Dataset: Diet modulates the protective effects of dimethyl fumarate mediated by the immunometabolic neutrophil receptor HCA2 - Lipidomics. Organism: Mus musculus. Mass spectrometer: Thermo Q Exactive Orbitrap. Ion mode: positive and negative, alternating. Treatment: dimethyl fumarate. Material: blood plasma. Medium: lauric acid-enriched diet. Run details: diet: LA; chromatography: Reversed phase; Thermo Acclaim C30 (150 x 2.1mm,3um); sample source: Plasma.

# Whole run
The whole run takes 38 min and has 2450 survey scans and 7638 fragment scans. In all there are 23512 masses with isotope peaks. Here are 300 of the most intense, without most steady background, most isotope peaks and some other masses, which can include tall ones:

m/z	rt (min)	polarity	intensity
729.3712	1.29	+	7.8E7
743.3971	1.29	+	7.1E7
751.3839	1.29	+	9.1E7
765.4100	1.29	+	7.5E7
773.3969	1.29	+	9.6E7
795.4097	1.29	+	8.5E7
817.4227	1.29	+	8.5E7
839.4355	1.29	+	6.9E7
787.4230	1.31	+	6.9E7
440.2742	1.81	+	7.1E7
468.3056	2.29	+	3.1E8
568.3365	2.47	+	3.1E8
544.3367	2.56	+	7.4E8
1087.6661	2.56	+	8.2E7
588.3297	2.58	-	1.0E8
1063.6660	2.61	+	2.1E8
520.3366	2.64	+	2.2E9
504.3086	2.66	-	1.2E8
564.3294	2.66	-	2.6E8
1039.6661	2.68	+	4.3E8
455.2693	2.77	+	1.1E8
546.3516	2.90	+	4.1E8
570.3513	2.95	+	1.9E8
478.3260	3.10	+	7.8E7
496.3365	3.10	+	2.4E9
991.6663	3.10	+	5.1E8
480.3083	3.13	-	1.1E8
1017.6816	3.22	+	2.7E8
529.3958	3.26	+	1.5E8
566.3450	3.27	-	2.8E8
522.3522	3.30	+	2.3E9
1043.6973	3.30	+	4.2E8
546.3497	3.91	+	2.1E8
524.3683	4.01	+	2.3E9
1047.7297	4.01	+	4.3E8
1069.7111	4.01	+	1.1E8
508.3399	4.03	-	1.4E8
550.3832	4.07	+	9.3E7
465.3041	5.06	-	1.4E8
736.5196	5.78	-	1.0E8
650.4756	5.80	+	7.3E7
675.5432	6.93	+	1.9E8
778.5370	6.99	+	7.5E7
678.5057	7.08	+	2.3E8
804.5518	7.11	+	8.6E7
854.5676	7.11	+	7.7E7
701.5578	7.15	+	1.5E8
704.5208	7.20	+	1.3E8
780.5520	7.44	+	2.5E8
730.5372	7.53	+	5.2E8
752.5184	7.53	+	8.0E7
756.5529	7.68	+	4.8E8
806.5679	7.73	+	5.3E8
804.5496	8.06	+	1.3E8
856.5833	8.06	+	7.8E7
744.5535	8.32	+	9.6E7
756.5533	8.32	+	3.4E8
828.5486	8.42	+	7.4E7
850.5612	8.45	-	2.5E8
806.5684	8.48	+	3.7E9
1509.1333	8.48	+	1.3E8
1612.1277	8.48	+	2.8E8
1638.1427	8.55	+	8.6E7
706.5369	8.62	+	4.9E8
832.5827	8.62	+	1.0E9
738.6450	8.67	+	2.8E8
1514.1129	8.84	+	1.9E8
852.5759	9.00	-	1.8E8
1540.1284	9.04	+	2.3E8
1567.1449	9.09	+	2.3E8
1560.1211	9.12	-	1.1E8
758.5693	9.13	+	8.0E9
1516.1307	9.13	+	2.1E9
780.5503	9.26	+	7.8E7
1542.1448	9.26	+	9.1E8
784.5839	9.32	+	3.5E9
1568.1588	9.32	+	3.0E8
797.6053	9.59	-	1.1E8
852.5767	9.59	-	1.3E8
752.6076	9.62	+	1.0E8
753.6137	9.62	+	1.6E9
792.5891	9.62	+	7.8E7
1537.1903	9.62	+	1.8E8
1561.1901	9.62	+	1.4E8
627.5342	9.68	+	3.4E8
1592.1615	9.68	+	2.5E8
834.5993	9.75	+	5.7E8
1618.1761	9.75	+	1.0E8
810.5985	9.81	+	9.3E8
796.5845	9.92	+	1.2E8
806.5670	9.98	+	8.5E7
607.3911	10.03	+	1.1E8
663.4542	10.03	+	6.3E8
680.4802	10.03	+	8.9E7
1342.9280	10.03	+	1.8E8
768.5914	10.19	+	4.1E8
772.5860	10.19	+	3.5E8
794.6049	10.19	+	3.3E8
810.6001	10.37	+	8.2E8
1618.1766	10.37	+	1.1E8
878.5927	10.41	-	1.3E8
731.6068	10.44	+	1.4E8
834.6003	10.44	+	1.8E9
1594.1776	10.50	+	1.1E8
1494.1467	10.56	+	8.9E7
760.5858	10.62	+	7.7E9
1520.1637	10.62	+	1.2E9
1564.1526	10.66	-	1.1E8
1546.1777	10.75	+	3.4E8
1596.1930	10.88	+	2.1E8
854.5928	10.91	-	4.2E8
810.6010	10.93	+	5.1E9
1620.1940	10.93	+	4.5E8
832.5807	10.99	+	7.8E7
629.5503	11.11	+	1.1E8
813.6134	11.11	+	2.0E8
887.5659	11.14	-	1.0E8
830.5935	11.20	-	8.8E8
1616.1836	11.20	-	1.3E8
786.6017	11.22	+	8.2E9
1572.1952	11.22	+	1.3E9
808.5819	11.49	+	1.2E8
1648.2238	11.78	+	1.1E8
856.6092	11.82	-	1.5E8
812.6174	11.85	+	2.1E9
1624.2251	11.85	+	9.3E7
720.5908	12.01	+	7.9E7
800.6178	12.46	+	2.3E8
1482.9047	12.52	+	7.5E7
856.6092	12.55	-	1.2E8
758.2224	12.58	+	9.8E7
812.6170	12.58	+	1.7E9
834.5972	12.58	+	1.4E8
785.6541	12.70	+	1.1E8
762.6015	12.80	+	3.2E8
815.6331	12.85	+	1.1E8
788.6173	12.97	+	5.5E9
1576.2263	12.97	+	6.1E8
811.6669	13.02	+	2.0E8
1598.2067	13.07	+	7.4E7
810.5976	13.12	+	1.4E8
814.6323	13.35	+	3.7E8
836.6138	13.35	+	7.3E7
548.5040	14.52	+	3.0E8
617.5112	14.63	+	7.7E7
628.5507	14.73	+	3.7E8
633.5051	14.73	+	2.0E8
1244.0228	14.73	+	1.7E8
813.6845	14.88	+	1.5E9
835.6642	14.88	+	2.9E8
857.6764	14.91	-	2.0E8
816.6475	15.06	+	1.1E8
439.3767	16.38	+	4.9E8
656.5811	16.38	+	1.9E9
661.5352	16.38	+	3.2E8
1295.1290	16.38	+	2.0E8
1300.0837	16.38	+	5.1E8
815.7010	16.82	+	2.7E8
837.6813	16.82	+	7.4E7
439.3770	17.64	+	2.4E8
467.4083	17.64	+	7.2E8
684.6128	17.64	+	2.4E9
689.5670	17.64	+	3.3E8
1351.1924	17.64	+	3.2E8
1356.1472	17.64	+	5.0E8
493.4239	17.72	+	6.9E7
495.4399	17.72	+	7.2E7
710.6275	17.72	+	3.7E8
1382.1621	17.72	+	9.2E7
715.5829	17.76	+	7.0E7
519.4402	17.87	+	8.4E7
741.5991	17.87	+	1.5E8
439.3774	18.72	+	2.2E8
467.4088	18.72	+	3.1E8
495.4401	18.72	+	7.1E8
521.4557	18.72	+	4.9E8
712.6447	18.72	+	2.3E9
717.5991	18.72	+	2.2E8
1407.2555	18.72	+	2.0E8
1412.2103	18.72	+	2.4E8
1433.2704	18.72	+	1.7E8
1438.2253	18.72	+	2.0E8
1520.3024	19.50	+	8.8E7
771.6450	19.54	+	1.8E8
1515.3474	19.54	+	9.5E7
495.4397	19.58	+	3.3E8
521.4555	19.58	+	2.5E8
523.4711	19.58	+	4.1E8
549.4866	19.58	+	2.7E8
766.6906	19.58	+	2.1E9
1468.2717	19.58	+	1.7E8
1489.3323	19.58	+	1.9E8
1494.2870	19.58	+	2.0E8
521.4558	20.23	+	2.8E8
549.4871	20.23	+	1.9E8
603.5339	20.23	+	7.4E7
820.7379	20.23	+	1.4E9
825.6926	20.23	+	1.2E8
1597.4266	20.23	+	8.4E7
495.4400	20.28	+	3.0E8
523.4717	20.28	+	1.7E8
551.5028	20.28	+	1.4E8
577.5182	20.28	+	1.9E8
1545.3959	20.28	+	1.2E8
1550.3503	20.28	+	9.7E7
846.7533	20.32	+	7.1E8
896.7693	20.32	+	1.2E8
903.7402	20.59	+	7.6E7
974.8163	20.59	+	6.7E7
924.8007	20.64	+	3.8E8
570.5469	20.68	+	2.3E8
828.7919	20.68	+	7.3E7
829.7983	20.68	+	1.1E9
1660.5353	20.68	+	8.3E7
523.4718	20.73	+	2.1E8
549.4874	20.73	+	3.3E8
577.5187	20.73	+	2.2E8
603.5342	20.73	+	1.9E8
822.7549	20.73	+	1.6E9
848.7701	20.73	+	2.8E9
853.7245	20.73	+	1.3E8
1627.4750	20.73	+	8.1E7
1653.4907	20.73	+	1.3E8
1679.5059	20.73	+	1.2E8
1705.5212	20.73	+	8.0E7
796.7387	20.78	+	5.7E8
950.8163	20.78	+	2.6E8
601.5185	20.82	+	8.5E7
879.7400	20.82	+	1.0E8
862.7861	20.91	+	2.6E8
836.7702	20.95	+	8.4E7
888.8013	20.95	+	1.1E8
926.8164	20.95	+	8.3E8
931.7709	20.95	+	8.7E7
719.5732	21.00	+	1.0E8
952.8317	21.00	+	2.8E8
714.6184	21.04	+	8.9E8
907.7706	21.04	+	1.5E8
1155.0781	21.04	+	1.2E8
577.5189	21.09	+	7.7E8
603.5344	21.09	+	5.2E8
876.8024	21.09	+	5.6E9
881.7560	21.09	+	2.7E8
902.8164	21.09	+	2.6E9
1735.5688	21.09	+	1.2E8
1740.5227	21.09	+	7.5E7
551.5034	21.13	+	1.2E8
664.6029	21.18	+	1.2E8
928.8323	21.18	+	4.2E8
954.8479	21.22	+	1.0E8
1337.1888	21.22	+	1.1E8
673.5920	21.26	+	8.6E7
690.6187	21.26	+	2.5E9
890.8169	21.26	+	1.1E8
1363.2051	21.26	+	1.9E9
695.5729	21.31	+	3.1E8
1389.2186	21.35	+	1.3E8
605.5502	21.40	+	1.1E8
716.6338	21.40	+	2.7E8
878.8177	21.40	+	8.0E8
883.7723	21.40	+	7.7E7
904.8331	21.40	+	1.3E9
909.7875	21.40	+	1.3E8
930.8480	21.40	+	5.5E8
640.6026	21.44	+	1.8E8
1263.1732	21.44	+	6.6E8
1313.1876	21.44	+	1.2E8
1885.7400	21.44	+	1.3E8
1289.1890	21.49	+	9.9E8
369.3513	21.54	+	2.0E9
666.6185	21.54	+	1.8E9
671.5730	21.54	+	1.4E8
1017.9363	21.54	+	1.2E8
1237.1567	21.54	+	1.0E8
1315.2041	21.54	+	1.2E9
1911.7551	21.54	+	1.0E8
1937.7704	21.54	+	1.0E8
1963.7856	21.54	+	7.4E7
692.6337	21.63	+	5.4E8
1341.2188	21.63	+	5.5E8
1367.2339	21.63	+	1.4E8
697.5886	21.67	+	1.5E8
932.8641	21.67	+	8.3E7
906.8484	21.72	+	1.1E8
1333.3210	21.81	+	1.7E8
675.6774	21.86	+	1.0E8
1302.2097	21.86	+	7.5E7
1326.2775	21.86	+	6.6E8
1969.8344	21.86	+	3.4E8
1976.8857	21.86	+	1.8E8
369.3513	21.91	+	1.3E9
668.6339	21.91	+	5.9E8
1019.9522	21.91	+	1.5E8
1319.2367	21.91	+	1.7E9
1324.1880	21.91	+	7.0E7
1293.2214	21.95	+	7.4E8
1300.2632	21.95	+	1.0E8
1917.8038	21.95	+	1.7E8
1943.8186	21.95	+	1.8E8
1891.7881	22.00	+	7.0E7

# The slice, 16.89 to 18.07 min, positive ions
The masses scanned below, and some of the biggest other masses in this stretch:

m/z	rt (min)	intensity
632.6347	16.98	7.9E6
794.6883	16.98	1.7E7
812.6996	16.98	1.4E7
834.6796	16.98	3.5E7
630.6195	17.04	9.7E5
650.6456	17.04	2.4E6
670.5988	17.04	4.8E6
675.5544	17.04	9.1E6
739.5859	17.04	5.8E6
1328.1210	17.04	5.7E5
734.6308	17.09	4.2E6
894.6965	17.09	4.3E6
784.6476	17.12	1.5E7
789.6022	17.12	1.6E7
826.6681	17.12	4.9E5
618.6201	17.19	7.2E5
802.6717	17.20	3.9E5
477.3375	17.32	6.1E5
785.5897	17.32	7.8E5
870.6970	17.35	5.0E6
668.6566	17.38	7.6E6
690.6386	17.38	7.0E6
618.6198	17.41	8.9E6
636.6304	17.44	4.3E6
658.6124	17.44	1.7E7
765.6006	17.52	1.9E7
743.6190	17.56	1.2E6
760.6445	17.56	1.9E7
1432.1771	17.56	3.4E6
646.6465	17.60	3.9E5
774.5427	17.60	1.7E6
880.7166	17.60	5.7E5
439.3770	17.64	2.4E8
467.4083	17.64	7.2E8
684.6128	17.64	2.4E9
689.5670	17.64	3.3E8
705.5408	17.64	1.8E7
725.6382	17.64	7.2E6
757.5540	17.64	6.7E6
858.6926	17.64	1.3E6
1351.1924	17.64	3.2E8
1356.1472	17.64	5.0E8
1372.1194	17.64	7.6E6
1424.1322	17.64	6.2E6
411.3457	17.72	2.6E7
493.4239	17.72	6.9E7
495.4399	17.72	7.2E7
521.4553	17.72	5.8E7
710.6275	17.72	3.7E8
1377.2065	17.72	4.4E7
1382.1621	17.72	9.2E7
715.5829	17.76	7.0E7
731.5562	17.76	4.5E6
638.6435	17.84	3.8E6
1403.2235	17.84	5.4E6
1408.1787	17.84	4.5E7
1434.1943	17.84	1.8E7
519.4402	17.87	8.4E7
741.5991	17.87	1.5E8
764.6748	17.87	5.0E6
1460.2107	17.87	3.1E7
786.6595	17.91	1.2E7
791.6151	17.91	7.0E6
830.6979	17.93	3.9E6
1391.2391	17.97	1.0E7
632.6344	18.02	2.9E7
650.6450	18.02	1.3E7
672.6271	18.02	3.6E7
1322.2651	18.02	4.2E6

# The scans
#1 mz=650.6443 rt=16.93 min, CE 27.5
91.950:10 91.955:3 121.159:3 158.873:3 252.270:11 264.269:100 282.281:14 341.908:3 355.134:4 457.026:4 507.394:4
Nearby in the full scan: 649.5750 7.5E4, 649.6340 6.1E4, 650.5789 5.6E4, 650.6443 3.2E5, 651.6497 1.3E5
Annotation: ceramide; Cer 18:1;O2/24:0; C42H83NO3; [M+H]+. Double-bond positions are not determined.
Fragment ions: m/z 252.270 C17H34N+ | m/z 264.269 C18H34N+ | m/z 282.281 C18H36NO+

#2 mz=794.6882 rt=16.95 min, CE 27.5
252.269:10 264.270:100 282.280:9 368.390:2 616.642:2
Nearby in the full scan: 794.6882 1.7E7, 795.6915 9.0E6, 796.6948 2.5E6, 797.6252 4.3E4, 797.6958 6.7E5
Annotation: C48H92NO7+; most likely C48H93NO8 as [M+H-H2O]+. No structure assigned. Estimated probability 0.99. Likely class: Sphingolipids.
Fragment ions: m/z 252.269 C17H34N+ | m/z 264.270 C18H34N+ | m/z 282.280 C18H36NO+

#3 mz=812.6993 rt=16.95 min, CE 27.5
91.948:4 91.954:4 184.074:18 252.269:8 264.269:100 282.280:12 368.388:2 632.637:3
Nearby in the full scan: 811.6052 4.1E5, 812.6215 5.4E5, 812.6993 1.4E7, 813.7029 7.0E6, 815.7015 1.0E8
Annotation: The fragments point to hexosylceramide: HexCer 18:1;O2/24:0, C48H93NO8, [M+H]+. Double-bond positions are not determined.
Fragment ions: m/z 252.269 C17H34N+ | m/z 264.269 C18H34N+ | m/z 282.280 C18H36NO+

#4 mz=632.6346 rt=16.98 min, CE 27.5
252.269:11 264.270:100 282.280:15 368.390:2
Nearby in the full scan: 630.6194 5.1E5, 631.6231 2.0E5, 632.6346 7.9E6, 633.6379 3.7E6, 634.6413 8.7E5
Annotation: ceramide; Cer 18:1;O2/24:0; C42H83NO3; [M+H-H2O]+.
Fragment ions: m/z 252.269 C17H34N+ | m/z 264.270 C18H34N+ | m/z 282.280 C18H36NO+

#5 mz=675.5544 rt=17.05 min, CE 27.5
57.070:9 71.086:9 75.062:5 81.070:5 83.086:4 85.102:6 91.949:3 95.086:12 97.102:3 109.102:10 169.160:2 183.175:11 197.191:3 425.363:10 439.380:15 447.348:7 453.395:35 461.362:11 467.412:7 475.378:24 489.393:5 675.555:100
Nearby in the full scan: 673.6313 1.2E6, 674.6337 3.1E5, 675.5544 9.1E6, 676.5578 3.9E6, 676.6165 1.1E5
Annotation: Tentative composition C40H76NaO6+.
Fragment ions: m/z 57.070 C4H9+ | m/z 71.086 C5H11+ | m/z 81.070 C6H9+ | m/z 83.086 C6H11+ | m/z 85.102 C6H13+ | m/z 95.086 C7H11+ | m/z 97.102 C7H13+ | m/z 109.102 C8H13+ | m/z 169.160 C11H21O+ | m/z 183.175 C12H23O+ | m/z 197.191 C13H25O+ | m/z 447.348 C26H48NaO4+ | m/z 461.362 C27H50NaO4+ | m/z 475.378 C28H52NaO4+ | m/z 489.393 C29H54NaO4+ | m/z 675.555 C40H76NaO6+ (precursor)

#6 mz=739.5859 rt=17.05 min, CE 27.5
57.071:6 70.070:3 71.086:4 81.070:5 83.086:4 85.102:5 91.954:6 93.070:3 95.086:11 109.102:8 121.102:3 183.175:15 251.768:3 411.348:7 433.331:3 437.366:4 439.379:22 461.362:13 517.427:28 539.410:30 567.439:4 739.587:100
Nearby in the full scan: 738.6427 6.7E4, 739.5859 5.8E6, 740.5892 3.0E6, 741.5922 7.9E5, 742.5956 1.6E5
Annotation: Tentative composition C45H80NaO6+.
Fragment ions: m/z 57.071 C4H9+ | m/z 71.086 C5H11+ | m/z 81.070 C6H9+ | m/z 83.086 C6H11+ | m/z 85.102 C6H13+ | m/z 93.070 C7H9+ | m/z 95.086 C7H11+ | m/z 109.102 C8H13+ | m/z 121.102 C9H13+ | m/z 183.175 C12H23O+ | m/z 437.366 C27H49O4+ | m/z 539.410 C33H56NaO4+ | m/z 567.439 C35H60NaO4+ | m/z 739.587 C45H80NaO6+ (precursor)

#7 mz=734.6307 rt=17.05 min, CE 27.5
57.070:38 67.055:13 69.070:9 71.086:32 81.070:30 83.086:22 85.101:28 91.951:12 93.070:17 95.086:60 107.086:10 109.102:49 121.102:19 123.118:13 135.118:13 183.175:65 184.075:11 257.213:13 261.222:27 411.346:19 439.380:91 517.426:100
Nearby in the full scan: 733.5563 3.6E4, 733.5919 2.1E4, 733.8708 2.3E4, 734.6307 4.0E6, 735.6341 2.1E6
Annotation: Lipid: TG 42:3 (C45H80O6, [M+NH4]+).
Fragment ions: m/z 57.070 C4H9+ | m/z 67.055 C5H7+ | m/z 69.070 C5H9+ | m/z 71.086 C5H11+ | m/z 81.070 C6H9+ | m/z 83.086 C6H11+ | m/z 85.101 C6H13+ | m/z 93.070 C7H9+ | m/z 95.086 C7H11+ | m/z 107.086 C8H11+ | m/z 109.102 C8H13+ | m/z 121.102 C9H13+ | m/z 123.118 C9H15+ | m/z 135.118 C10H15+ | m/z 183.175 C12H23O+ | m/z 257.213 C15H29O3+ | m/z 261.222 C18H29O+ | m/z 411.346 C25H47O4+ | m/z 439.380 C27H51O4+ | m/z 517.426 C33H57O4+

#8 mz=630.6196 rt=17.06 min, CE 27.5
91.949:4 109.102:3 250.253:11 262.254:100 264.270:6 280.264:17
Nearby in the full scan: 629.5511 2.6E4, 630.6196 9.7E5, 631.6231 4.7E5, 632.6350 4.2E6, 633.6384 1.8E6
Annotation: C42H80NO2+; most likely C42H81NO3 as [M+H-H2O]+. No structure assigned. Estimated probability 0.98. Likely class: Fatty Acyls.
Fragment ions: m/z 250.253 C17H32N+ | m/z 262.254 C18H32N+ | m/z 264.270 C18H34N+ | m/z 280.264 C18H34NO+

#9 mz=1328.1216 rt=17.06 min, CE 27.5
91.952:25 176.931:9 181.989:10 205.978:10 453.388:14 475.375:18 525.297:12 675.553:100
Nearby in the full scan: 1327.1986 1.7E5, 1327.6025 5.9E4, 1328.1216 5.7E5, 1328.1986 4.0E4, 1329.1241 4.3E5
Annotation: Appears at about the same time as scan 5, and together they fit one molecule, C40H76O6, as [M+Na]+ there and [2M+Na]+ here. That would make the ion C80H152NaO12+.

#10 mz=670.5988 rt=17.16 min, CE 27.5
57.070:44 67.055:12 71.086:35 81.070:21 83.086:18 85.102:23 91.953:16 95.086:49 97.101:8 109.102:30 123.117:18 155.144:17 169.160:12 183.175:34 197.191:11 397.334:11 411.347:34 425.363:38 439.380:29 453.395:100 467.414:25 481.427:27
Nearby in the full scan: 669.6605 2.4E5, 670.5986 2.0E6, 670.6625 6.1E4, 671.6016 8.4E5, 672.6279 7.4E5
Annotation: Comes out with scan 5, and together they fit one molecule, C40H76O6, as [M+Na]+ there and [M+NH4]+ here. [M+NH4]+ of TG 37:0, C40H76O6 (rule-based lipid annotation). Sum composition; the individual chains are not resolved.
Fragment ions: m/z 57.070 C4H9+ | m/z 67.055 C5H7+ | m/z 71.086 C5H11+ | m/z 81.070 C6H9+ | m/z 83.086 C6H11+ | m/z 85.102 C6H13+ | m/z 95.086 C7H11+ | m/z 97.101 C7H13+ | m/z 109.102 C8H13+ | m/z 123.117 C9H15+ | m/z 155.144 C10H19O+ | m/z 169.160 C11H21O+ | m/z 183.175 C12H23O+ | m/z 197.191 C13H25O+ | m/z 397.334 C24H45O4+ | m/z 411.347 C25H47O4+ | m/z 425.363 C26H49O4+ | m/z 439.380 C27H51O4+ | m/z 453.395 C28H53O4+ | m/z 467.414 C29H55O4+ | m/z 481.427 C30H57O4+

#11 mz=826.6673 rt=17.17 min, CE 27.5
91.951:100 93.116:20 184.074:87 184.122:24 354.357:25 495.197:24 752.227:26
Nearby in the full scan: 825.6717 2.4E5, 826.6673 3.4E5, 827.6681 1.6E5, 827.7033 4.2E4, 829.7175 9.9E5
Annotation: Level 3: PC O-40:3 | C48H92NO7P | [M+H]+. Only the total of carbons and double bonds is known.
Fragment ions: m/z 184.074 C5H15NO4P+

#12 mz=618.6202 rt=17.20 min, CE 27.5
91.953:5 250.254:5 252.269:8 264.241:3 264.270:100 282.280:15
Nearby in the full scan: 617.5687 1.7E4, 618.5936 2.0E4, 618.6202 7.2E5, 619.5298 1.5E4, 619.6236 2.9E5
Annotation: Lipid: Cer 18:1;O2/23:0 (C41H81NO3, [M+H-H2O]+). Double-bond positions are not determined.
Fragment ions: m/z 250.254 C17H32N+ | m/z 252.269 C17H34N+ | m/z 264.270 C18H34N+ | m/z 282.280 C18H36NO+

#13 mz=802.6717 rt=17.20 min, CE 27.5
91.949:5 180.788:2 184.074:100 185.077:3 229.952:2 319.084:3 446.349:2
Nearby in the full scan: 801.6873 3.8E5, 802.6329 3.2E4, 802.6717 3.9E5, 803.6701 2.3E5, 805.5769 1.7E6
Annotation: ether phosphatidylcholine; PC O-38:1; C46H92NO7P; [M+H]+.
Fragment ions: m/z 184.074 C5H15NO4P+

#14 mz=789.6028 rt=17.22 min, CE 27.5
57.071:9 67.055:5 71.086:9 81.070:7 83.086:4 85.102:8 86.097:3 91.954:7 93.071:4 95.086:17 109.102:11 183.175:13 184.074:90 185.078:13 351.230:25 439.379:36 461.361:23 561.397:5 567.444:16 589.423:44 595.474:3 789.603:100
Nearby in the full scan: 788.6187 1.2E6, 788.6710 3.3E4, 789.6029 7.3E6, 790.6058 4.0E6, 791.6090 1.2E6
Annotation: Small ions: 109.102 C8H13+, 95.086 C7H11+, 85.102 C6H13+, 81.070 C6H9+, 71.086 C5H11+, 67.055 C5H7+, 57.071 C4H9+.

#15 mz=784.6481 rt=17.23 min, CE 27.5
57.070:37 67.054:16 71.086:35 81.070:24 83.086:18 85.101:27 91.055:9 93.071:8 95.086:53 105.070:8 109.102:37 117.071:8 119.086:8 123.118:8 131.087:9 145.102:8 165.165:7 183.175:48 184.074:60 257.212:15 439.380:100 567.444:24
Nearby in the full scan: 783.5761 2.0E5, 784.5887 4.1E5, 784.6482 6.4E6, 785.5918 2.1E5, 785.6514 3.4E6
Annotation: Level 3: TG 46:6 | C49H82O6 | [M+NH4]+. Sum composition; the individual chains are not resolved.
Fragment ions: m/z 57.070 C4H9+ | m/z 67.054 C5H7+ | m/z 71.086 C5H11+ | m/z 81.070 C6H9+ | m/z 83.086 C6H11+ | m/z 85.101 C6H13+ | m/z 91.055 C7H7+ | m/z 93.071 C7H9+ | m/z 95.086 C7H11+ | m/z 105.070 C8H9+ | m/z 109.102 C8H13+ | m/z 117.071 C9H9+ | m/z 119.086 C9H11+ | m/z 123.118 C9H15+ | m/z 131.087 C10H11+ | m/z 145.102 C11H13+ | m/z 165.165 C12H21+ | m/z 183.175 C12H23O+ | m/z 257.212 C15H29O3+ | m/z 439.380 C27H51O4+ | m/z 567.444 C37H59O4+

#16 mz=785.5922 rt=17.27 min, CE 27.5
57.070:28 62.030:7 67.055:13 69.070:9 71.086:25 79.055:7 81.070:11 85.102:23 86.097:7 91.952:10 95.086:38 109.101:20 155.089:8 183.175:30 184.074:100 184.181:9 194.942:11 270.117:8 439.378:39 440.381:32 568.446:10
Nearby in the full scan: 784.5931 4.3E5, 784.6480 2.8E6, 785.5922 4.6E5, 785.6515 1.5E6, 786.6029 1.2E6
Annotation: Small ions: 109.101 C8H13+, 95.086 C7H11+, 86.097 C5H12N+, 85.102 C6H13+, 81.070 C6H9+, 79.055 C6H7+, 71.086 C5H11+, 69.070 C5H9+, 67.055 C5H7+, 57.070 C4H9+. The spectrum may be mixed.

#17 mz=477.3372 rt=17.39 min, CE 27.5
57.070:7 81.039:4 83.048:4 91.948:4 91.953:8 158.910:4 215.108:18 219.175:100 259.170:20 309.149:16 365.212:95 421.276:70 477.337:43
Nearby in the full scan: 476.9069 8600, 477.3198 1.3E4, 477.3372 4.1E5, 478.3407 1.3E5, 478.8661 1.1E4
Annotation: Neutral losses: C4H8 to 421.276. Ranked ion formulas (unconfirmed): C32H45O3+ 0.57. Assuming C32H45O3+: peaks explained: 421.276 C28H37O3+, 365.212 C24H29O3+, 309.149 C20H21O3+, 259.170 C17H23O2+, 219.175 C15H23O+, 215.108 C14H15O2+, 57.070 C4H9+.

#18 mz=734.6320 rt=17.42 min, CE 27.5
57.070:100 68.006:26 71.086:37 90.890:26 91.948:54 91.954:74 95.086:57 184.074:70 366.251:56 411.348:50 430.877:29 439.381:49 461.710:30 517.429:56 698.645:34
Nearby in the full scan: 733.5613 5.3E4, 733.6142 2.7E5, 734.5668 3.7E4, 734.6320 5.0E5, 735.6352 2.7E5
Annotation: Level 3: TG 42:3 | C45H80O6 | [M+NH4]+.
Fragment ions: m/z 57.070 C4H9+ | m/z 71.086 C5H11+ | m/z 95.086 C7H11+ | m/z 411.348 C25H47O4+ | m/z 439.381 C27H51O4+ | m/z 517.429 C33H57O4+

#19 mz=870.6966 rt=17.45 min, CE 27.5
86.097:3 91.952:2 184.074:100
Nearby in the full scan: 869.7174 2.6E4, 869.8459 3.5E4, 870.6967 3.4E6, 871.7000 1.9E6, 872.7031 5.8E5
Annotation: Lipid PC 42:2 (C50H96NO8P, [M+H]+); chains and positions are not fixed. Estimated probability 1.00.
Fragment ions: m/z 184.074 C5H15NO4P+

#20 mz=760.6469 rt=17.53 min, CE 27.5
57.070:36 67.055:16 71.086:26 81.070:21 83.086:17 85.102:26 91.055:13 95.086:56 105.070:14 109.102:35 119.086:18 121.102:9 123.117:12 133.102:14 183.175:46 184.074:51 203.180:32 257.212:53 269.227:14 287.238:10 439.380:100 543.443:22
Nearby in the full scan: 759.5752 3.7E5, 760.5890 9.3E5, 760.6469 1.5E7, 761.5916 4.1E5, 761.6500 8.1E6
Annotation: Lipid: TG 44:4 (C47H82O6, [M+NH4]+). Sum composition; the individual chains are not resolved.
Fragment ions: m/z 57.070 C4H9+ | m/z 67.055 C5H7+ | m/z 71.086 C5H11+ | m/z 81.070 C6H9+ | m/z 83.086 C6H11+ | m/z 85.102 C6H13+ | m/z 91.055 C7H7+ | m/z 95.086 C7H11+ | m/z 105.070 C8H9+ | m/z 109.102 C8H13+ | m/z 119.086 C9H11+ | m/z 121.102 C9H13+ | m/z 123.117 C9H15+ | m/z 133.102 C10H13+ | m/z 183.175 C12H23O+ | m/z 203.180 C15H23+ | m/z 257.212 C15H29O3+ | m/z 269.227 C20H29+ | m/z 287.238 C20H31O+ | m/z 439.380 C27H51O4+ | m/z 543.443 C35H59O4+

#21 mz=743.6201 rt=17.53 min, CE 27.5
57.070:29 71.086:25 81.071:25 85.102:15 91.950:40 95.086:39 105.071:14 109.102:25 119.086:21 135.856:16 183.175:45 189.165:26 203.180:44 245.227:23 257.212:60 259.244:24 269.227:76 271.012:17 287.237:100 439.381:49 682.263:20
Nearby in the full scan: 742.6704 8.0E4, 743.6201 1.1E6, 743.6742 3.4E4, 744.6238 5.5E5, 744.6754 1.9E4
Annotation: Comes out with scan 20, and the two masses fit one molecule, C47H82O6, as [M+NH4]+ there and [M+H]+ here. So this ion is probably C47H83O6+.
Fragment ions: m/z 57.070 C4H9+ | m/z 71.086 C5H11+ | m/z 81.071 C6H9+ | m/z 85.102 C6H13+ | m/z 95.086 C7H11+ | m/z 105.071 C8H9+ | m/z 109.102 C8H13+ | m/z 119.086 C9H11+ | m/z 183.175 C12H23O+ | m/z 189.165 C14H21+ | m/z 203.180 C15H23+ | m/z 245.227 C18H29+ | m/z 257.212 C15H29O3+ | m/z 259.244 C19H31+ | m/z 269.227 C20H29+ | m/z 287.237 C20H31O+ | m/z 439.381 C27H51O4+

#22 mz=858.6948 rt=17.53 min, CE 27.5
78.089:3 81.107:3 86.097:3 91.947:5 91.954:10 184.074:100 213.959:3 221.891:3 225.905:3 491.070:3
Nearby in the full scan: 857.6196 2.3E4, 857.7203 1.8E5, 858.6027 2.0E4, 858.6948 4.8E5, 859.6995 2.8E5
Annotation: [M+H]+ of PC 41:1, C49H96NO8P (rule-based lipid annotation).
Fragment ions: m/z 184.074 C5H15NO4P+

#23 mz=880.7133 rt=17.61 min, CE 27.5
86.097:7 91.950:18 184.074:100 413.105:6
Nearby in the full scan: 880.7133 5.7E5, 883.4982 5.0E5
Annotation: Lipid PC O-44:4 (C52H98NO7P, [M+H]+); chains and positions are not fixed. Estimated probability 1.00.
Fragment ions: m/z 86.097 C5H12N+ | m/z 184.074 C5H15NO4P+

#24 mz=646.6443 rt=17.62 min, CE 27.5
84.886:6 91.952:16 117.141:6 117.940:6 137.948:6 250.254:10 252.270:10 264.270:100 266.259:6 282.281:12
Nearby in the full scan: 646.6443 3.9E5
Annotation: Ranked ion formulas (unconfirmed): C43H84NO2+ 0.20.

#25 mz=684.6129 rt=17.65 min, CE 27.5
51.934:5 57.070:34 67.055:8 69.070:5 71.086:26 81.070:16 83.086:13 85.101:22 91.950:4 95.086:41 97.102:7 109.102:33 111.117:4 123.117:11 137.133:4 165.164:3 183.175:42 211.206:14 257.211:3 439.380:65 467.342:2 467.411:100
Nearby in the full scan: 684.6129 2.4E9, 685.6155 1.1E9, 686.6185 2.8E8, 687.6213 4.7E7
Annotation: triacylglycerol; TG 38:0; C41H78O6; [M+NH4]+. Sum composition; the individual chains are not resolved.
Fragment ions: m/z 57.070 C4H9+ | m/z 67.055 C5H7+ | m/z 69.070 C5H9+ | m/z 71.086 C5H11+ | m/z 81.070 C6H9+ | m/z 83.086 C6H11+ | m/z 85.101 C6H13+ | m/z 95.086 C7H11+ | m/z 97.102 C7H13+ | m/z 109.102 C8H13+ | m/z 123.117 C9H15+ | m/z 137.133 C10H17+ | m/z 183.175 C12H23O+ | m/z 211.206 C14H27O+ | m/z 439.380 C27H51O4+ | m/z 467.411 C29H55O4+

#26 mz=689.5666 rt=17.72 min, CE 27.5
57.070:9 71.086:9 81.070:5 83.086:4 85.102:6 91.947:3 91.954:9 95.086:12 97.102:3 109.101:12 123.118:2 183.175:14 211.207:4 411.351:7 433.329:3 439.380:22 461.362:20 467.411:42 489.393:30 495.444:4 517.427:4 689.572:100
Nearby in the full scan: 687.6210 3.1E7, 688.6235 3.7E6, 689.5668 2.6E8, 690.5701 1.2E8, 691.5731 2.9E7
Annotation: Elutes with scan 25, and the two masses fit one molecule, C41H78O6, as [M+NH4]+ there and [M+Na]+ here. So this ion is probably C41H78NaO6+.
Fragment ions: m/z 57.070 C4H9+ | m/z 71.086 C5H11+ | m/z 81.070 C6H9+ | m/z 83.086 C6H11+ | m/z 85.102 C6H13+ | m/z 95.086 C7H11+ | m/z 97.102 C7H13+ | m/z 109.101 C8H13+ | m/z 123.118 C9H15+ | m/z 183.175 C12H23O+ | m/z 211.207 C14H27O+ | m/z 411.351 C25H47O4+ | m/z 433.329 C25H46NaO4+ | m/z 461.362 C27H50NaO4+ | m/z 489.393 C29H54NaO4+ | m/z 517.427 C31H58NaO4+ | m/z 689.572 C41H78NaO6+ (precursor)

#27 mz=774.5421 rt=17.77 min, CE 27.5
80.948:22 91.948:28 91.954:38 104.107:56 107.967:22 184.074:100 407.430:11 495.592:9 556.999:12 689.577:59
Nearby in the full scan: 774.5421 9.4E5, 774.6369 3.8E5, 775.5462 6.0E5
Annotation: Precursor ion composition C45H77NO7P+; no structure assigned.
Fragment ions: m/z 104.107 C5H14NO+ | m/z 184.074 C5H15NO4P+

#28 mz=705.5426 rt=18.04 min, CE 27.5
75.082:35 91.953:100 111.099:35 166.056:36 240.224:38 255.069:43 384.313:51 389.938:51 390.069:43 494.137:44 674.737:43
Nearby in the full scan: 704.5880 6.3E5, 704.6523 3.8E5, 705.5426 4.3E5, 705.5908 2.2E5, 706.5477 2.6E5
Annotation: This mass peaks at the same time as that of scan 25, and the two masses fit one molecule, C41H78O6, as [M+NH4]+ there and [M+K]+ here. So this ion is probably C41H78KO6+.

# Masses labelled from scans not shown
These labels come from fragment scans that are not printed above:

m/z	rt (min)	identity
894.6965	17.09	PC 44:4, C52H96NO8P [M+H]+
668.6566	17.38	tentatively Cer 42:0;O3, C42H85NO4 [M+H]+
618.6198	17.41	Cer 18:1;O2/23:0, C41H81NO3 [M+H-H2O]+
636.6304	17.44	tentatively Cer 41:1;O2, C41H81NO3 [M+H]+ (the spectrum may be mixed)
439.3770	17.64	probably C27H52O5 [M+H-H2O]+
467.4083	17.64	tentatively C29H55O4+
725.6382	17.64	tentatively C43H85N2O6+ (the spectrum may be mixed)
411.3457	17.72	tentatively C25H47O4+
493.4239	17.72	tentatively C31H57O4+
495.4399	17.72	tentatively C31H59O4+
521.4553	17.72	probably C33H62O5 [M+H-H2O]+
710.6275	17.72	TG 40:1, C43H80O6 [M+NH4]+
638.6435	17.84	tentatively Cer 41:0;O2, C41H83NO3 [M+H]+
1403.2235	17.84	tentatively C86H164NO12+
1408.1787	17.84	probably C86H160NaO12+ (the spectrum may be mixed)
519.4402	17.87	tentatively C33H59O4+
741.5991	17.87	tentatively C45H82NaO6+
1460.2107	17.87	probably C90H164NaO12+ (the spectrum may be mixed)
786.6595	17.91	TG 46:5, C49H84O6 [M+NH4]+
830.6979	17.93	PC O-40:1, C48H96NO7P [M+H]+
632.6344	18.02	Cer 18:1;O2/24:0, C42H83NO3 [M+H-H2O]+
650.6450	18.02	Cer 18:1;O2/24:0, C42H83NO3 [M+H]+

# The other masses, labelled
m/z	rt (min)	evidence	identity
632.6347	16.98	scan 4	Cer 18:1;O2/24:0, C42H83NO3 [M+H-H2O]+
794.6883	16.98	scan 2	probably C48H93NO8 [M+H-H2O]+
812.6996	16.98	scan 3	HexCer 18:1;O2/24:0, C48H93NO8 [M+H]+
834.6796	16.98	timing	probably [M+Na]+ of the molecule that gives 812.6996 (HexCer 18:1;O2/24:0)
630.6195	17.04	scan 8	probably C42H81NO3 [M+H-H2O]+
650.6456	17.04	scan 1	Cer 18:1;O2/24:0, C42H83NO3 [M+H]+
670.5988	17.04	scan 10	TG 37:0, C40H76O6 [M+NH4]+
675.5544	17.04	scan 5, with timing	probably [M+Na]+ of the molecule that gives 670.5988 (TG 37:0)
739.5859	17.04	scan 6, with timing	probably [M+Na]+ of the molecule that gives 734.6308 (TG 42:3)
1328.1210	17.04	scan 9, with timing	probably [2M+Na]+ of the molecule that gives 670.5988 (TG 37:0)
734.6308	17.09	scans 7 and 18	TG 42:3, C45H80O6 [M+NH4]+
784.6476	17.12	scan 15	TG 46:6, C49H82O6 [M+NH4]+
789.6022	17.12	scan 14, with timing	probably [M+Na]+ of the molecule that gives 784.6476 (TG 46:6)
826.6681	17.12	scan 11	PC O-40:3, C48H92NO7P [M+H]+
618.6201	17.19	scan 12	Cer 18:1;O2/23:0, C41H81NO3 [M+H-H2O]+
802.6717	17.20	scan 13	PC O-38:1, C46H92NO7P [M+H]+
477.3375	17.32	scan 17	unassigned
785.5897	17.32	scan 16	unassigned
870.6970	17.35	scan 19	PC 42:2, C50H96NO8P [M+H]+
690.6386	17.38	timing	probably [M+Na]+ of the molecule that gives 668.6566 (tentatively Cer 42:0;O3)
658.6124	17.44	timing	probably [M+Na]+ of the molecule that gives 636.6304 (tentatively Cer 41:1;O2)
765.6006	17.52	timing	probably [M+Na]+ of the molecule that gives 760.6445 (TG 44:4)
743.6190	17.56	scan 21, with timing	probably [M+H]+ of the molecule that gives 760.6445 (TG 44:4)
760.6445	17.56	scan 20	TG 44:4, C47H82O6 [M+NH4]+
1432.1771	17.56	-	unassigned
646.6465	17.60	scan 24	unassigned
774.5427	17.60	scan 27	C45H77NO7P+
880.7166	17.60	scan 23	PC O-44:4, C52H98NO7P [M+H]+
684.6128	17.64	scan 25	TG 38:0, C41H78O6 [M+NH4]+
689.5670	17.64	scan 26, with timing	probably [M+Na]+ of the molecule that gives 684.6128 (TG 38:0)
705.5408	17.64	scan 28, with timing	probably [M+K]+ of the molecule that gives 684.6128 (TG 38:0)
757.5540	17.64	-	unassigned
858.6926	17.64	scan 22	PC 41:1, C49H96NO8P [M+H]+
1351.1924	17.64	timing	probably [2M+NH4]+ of the molecule that gives 684.6128 (TG 38:0)
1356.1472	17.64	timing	probably [2M+Na]+ of the molecule that gives 684.6128 (TG 38:0)
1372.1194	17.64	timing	probably [2M+K]+ of the molecule that gives 684.6128 (TG 38:0)
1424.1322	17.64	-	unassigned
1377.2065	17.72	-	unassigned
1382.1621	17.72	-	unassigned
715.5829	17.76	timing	probably [M+Na]+ of the molecule that gives 710.6275 (TG 40:1)
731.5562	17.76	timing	probably [M+K]+ of the molecule that gives 710.6275 (TG 40:1)
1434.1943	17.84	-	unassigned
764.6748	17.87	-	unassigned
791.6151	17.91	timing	probably [M+Na]+ of the molecule that gives 786.6595 (TG 46:5)
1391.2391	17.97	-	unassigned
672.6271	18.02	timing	probably [M+Na]+ of the molecule that gives 650.6450 (Cer 18:1;O2/24:0)
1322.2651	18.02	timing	probably [2M+Na]+ of the molecule that gives 650.6450 (Cer 18:1;O2/24:0)

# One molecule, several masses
- At 16.98 min, 2 masses probably come from one molecule, HexCer 18:1;O2/24:0 (C48H93NO8): 812.6996 [M+H]+ and 834.6796 [M+Na]+.
- At 17.04 min, 3 masses probably come from one molecule, TG 37:0 (C40H76O6): 670.5988 [M+NH4]+, 675.5544 [M+Na]+ and 1328.1210 [2M+Na]+.
- At 17.09 min, 2 masses probably come from one molecule, TG 42:3 (C45H80O6): 734.6308 [M+NH4]+ and 739.5859 [M+Na]+.
- At 17.12 min, 2 masses probably come from one molecule, TG 46:6 (C49H82O6): 784.6476 [M+NH4]+ and 789.6022 [M+Na]+.
- At 17.38 min, 2 masses probably come from one molecule, tentatively Cer 42:0;O3 (C42H85NO4): 668.6566 [M+H]+ and 690.6386 [M+Na]+.
- At 17.44 min, 2 masses probably come from one molecule, tentatively Cer 41:1;O2 (C41H81NO3): 636.6304 [M+H]+ and 658.6124 [M+Na]+.
- At 17.56 min, 3 masses probably come from one molecule, TG 44:4 (C47H82O6): 760.6445 [M+NH4]+, 743.6190 [M+H]+ and 765.6006 [M+Na]+.
- At 17.64 min, 6 masses probably come from one molecule, TG 38:0 (C41H78O6): 684.6128 [M+NH4]+, 689.5670 [M+Na]+, 705.5408 [M+K]+, 1356.1472 [2M+Na]+, 1351.1924 [2M+NH4]+ and 1372.1194 [2M+K]+.
- At 17.72 min, 3 masses probably come from one molecule, TG 40:1 (C43H80O6): 710.6275 [M+NH4]+, 715.5829 [M+Na]+ and 731.5562 [M+K]+.
- At 17.91 min, 2 masses probably come from one molecule, TG 46:5 (C49H84O6): 786.6595 [M+NH4]+ and 791.6151 [M+Na]+.
- At 18.02 min, 3 masses probably come from one molecule, Cer 18:1;O2/24:0 (C42H83NO3): 650.6450 [M+H]+, 672.6271 [M+Na]+ and 1322.2651 [2M+Na]+.